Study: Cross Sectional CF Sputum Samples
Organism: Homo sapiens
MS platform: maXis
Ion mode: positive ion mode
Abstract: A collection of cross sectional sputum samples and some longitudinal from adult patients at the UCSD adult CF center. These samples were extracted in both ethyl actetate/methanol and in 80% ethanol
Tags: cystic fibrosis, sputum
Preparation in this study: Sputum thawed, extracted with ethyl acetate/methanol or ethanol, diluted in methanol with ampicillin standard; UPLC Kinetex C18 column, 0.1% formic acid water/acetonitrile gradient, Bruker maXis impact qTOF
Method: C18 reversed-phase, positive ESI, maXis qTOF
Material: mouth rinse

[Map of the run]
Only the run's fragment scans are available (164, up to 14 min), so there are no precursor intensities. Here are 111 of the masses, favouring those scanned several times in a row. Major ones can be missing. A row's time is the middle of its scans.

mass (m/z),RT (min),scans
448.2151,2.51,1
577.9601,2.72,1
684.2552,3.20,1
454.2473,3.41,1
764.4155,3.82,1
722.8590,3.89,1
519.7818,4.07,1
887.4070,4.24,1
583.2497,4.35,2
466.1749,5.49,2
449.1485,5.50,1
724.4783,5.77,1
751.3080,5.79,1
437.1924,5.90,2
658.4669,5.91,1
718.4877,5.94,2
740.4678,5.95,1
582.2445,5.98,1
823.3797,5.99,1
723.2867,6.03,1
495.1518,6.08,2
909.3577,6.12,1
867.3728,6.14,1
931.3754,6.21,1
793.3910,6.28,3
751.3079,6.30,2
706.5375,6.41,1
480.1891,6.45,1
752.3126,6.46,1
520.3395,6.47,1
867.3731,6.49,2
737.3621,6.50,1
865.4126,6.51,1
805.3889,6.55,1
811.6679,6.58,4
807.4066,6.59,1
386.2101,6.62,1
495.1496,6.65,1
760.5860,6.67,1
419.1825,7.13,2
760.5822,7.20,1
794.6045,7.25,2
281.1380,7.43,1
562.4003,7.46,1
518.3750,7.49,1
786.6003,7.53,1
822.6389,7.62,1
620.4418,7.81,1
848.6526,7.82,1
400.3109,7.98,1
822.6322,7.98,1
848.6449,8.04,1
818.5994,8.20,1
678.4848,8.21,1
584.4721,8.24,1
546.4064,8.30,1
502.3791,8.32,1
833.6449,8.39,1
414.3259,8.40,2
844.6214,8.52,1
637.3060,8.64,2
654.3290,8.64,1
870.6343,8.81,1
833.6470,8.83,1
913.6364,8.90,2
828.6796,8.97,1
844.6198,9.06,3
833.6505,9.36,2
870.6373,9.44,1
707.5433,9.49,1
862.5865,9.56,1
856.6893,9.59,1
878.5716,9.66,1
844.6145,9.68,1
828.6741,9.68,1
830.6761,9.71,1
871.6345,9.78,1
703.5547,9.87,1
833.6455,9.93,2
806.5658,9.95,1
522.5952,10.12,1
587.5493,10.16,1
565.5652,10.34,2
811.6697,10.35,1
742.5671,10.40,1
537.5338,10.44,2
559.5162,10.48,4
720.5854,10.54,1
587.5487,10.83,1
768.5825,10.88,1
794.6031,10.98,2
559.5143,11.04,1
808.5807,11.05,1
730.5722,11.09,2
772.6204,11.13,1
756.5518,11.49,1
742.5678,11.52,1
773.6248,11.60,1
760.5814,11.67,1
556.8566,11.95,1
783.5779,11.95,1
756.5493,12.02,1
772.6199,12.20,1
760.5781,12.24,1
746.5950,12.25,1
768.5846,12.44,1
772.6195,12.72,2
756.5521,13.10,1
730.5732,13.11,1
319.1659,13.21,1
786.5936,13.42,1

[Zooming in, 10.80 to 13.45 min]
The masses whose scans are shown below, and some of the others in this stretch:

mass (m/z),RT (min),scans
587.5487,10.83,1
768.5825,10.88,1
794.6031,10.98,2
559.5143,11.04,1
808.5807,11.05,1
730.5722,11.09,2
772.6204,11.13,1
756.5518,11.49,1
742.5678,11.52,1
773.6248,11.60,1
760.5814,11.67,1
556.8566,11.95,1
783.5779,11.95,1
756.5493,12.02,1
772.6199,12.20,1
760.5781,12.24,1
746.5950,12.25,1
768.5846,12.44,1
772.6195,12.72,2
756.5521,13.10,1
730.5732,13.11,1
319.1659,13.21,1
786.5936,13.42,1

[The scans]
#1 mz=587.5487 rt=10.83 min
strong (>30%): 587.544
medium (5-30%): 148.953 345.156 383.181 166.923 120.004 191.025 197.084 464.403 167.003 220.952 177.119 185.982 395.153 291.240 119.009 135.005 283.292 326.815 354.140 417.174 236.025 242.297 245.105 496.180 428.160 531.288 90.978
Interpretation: Ion formula probably C36H72N2NaO2+. Another ion of the same compound would help confirm this.

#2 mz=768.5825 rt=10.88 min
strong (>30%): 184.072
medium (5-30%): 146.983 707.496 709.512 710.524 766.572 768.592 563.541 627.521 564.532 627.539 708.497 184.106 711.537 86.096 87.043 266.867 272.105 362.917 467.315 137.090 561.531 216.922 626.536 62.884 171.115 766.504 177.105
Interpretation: Mass differences fit C3H9N to 709.512. Small ions: 87.043 C4H7O2+, 86.096 C5H12N+. No formula scored well. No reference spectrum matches.

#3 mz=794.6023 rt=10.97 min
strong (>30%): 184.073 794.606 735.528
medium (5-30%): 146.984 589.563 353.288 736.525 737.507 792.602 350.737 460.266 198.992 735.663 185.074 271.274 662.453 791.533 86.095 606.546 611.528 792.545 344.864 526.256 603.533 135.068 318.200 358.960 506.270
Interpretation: Tentatively the lipid PC O-38:4;O (C46H86NO8P, [M+H-H2O]+).

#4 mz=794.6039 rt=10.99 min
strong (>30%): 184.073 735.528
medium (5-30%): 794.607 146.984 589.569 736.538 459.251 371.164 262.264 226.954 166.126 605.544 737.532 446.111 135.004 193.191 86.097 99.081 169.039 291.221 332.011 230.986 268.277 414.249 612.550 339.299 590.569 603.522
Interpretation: Likely the lipid PC O-38:5 (C46H84NO7P, [M+H]+). Estimated probability 0.74.
Assigned peaks:
- 794.607: precursor
- 736.538: C43H77O7P+•
- 735.528: C43H76O7P+ loss of C3H9N
- 590.569: C42H72N+
- 459.251: C23H40O7P+
- 146.984: C4H4O4P+
- 99.081: C6H11O+
- 86.097: C5H12N+

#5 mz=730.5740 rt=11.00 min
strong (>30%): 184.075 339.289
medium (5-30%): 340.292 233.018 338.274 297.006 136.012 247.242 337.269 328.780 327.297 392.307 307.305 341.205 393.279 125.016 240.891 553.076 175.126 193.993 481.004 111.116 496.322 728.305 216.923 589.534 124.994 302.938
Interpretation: Ion formula probably C41H81NO7P+.

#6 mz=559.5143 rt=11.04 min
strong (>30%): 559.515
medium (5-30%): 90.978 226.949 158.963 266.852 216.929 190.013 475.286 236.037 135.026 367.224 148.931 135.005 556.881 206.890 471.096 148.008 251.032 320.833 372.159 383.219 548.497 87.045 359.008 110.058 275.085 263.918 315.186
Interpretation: Ion formula probably C34H68N2NaO2+. Another ion of the same compound would help confirm this.

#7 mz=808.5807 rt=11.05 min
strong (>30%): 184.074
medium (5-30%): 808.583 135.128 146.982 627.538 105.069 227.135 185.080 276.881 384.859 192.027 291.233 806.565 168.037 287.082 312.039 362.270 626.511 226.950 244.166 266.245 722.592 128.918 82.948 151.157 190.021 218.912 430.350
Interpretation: Ion formula probably C44H84NNaO8P+. Another ion of the same compound would help confirm this.

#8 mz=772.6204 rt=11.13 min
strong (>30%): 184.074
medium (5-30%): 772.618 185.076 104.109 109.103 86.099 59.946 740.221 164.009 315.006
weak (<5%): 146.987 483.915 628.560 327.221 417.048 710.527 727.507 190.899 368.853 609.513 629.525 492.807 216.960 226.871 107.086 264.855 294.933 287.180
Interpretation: Likely the lipid PC O-36:2 (C44H86NO7P, [M+H]+). Estimated probability 0.79.
Assigned peaks:
- 772.618: precursor
- 629.525: C37H74O5P+ loss of C7H13NO2
- 287.180: C22H23+
- 107.086: C8H11+

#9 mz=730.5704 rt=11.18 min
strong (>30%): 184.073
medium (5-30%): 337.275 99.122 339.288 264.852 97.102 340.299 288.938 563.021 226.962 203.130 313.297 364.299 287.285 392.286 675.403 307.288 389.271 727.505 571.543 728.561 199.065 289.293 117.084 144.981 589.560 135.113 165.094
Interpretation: Ion formula probably C41H81NO7P+. A better scan would help confirm this. Estimated probability 0.82.
Assigned peaks:
- 571.543: C39H71O2+
- 340.299: C24H38N+
- 339.288: C21H39O3+
- 337.275: C21H37O3+
- 203.130: C13H17NO+•
- 97.102: C7H13+

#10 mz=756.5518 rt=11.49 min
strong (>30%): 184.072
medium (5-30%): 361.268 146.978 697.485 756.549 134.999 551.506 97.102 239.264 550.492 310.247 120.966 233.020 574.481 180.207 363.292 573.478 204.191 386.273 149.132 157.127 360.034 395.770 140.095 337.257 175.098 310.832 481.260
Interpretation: Likely the lipid PC 34:3 (C42H78NO8P, [M+H]+). Estimated probability 0.74.
Assigned peaks:
- 756.549: precursor
- 574.481: C36H64NO4+ loss of C6H15O4P
- 550.492: C31H69NO4P+
- 363.292: C26H37N+•
- 233.020: C8H10O6P+
- 175.098: C11H13NO+•
- 149.132: C11H17+
- 97.102: C7H13+

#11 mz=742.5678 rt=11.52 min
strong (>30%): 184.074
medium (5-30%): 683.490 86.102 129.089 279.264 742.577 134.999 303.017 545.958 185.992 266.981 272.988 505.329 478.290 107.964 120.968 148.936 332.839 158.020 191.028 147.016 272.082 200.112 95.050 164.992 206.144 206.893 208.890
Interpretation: Small ions: 95.050 C6H7O+. No formula scored well. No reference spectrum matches.

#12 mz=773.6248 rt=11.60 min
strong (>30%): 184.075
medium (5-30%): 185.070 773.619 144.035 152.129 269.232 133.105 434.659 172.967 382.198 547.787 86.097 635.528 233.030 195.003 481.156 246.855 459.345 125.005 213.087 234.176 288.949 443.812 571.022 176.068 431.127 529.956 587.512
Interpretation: Tentatively the lipid PC O-36:2 (C44H86NO7P, [M+H]+). What was isolated is the M+1 isotope of that ion. Estimated probability 0.65.

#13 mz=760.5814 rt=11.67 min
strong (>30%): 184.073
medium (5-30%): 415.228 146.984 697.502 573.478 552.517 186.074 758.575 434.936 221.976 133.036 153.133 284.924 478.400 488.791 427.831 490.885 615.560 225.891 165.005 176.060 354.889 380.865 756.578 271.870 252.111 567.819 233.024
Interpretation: Likely the lipid PC 34:1 (C42H82NO8P, [M+H]+). Estimated probability 0.74.
Assigned peaks:
- 478.400: C26H57NO4P+
- 146.984: C4H4O4P+

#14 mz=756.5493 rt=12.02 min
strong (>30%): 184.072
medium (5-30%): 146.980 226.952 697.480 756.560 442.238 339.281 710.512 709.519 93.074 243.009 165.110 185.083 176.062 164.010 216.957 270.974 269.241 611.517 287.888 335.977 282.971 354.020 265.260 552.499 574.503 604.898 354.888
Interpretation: Ion C42H79NO8P+, likely [M+H]+ of C42H78NO8P; structure open. Estimated probability 0.72.
Assigned peaks:
- 756.560: precursor
- 710.512: C40H73NO7P+ loss of C2H6O
- 709.519: C41H74O7P+ loss of CH5NO
- 697.480: C39H70O8P+ loss of C3H9N
- 611.517: C37H72O4P+ loss of C5H7NO4
- 552.499: C34H66NO4+
- 442.238: C22H37NO6P+
- 185.083: C12H11NO+•
- 164.010: C4H7NO4P+

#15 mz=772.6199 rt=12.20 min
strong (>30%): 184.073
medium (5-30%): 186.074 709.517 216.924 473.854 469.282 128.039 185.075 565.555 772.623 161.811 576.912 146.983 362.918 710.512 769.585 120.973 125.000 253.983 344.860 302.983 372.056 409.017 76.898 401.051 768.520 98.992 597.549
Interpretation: Ion C44H87NO7P+, likely [M+H]+ of C44H86NO7P; structure open. Estimated probability 0.81. Class: Glycerophospholipids.
Assigned peaks:
- 772.623: precursor
- 565.555: C37H73O3+
- 146.983: C4H4O4P+
- 125.000: C2H6O4P+

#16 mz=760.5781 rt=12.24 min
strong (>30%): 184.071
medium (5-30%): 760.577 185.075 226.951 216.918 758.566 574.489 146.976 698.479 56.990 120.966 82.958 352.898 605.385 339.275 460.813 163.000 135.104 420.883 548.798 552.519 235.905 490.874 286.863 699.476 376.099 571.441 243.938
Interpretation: Composition C42H83NO8P+; not identified further. A better scan would help confirm this.

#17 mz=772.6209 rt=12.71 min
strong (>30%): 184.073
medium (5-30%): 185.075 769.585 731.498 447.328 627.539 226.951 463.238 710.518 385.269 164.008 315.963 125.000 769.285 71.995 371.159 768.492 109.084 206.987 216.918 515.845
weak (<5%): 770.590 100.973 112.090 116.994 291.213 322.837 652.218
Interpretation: Lipid: PC O-36:2 (C44H86NO7P, [M+H]+). Only the total of carbons and double bonds is known.
Assigned peaks:
- 627.539: C41H71O4+
- 385.269: C18H42O6P+
- 125.000: C2H6O4P+

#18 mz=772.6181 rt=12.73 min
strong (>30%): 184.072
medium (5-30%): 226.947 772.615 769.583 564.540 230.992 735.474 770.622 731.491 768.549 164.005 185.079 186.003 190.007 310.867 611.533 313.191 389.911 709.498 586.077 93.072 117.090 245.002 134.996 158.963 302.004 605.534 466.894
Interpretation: Composition C44H87NO7P+; not identified further. Estimated probability 0.95. Class: Glycerophospholipids.
Assigned peaks:
- 772.615: precursor
- 313.191: C17H30O3P+

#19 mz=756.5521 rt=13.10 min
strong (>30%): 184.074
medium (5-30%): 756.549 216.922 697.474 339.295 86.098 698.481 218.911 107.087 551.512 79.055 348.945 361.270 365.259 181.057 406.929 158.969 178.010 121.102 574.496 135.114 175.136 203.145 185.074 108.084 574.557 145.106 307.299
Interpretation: Tentatively the lipid PC 34:3 (C42H78NO8P, [M+H]+). A better scan would help confirm this. Estimated probability 0.69.
Assigned peaks:
- 756.549: precursor
- 574.557: C38H72NO2+ loss of C4H7O6P
- 307.299: C21H39O+
- 158.969: CH4O7P+
- 121.102: C9H13+
- 79.055: C6H7+

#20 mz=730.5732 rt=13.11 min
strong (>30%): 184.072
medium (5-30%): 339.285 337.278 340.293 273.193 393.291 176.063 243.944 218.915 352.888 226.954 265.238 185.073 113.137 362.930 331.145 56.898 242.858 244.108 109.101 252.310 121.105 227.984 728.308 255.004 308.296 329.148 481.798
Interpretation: Ion formula probably C41H81NO7P+. Estimated probability 0.68. Class: Glycerophospholipids.
Assigned peaks:
- 337.278: C24H35N+•
- 331.145: C19H24O3P+
- 308.296: C20H38NO+
- 109.101: C8H13+

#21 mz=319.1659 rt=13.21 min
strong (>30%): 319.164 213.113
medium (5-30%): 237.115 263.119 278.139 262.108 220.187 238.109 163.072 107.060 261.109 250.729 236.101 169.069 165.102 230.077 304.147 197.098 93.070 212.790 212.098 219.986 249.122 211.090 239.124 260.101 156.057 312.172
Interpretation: Small ions: 107.060 C6H7N2+, 93.070 C7H9+. Tentative formulas, best first: C17H23N2O4+ 0.28; C18H19N6+ 0.09. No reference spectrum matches.

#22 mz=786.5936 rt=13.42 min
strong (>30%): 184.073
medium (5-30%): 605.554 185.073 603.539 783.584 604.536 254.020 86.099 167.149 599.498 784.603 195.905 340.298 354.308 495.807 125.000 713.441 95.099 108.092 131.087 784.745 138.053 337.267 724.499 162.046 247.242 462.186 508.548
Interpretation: Ion formula probably C44H85NO8P+. A better scan would help confirm this. Estimated probability 0.54.
Assigned peaks:
- 508.548: C34H70NO+
- 254.020: C10H9NO5P+
- 247.242: C18H31+
- 125.000: C2H6O4P+

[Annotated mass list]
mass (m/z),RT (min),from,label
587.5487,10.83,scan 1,tentatively C36H72N2NaO2+
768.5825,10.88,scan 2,unknown
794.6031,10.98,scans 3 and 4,"likely PC O-38:5, C46H84NO7P [M+H]+"
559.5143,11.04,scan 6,tentatively C34H68N2NaO2+
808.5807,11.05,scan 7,tentatively C44H84NNaO8P+
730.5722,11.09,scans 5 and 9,tentatively C41H81NO7P+
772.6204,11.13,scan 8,"likely PC O-36:2, C44H86NO7P [M+H]+"
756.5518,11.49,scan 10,"likely PC 34:3, C42H78NO8P [M+H]+"
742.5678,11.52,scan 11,unknown
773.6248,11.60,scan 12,perhaps an isotope peak of C44H87NO7P+
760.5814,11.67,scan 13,"likely PC 34:1, C42H82NO8P [M+H]+"
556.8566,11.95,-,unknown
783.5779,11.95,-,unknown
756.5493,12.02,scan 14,probably C42H78NO8P [M+H]+
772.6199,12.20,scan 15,probably C44H86NO7P [M+H]+
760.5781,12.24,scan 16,probably C42H83NO8P+
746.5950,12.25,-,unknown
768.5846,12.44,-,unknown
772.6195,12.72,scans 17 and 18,"PC O-36:2, C44H86NO7P [M+H]+"
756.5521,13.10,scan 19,"tentatively PC 34:3, C42H78NO8P [M+H]+"
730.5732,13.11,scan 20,tentatively C41H81NO7P+
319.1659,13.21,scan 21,unknown
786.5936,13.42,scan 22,tentatively C44H85NO8P+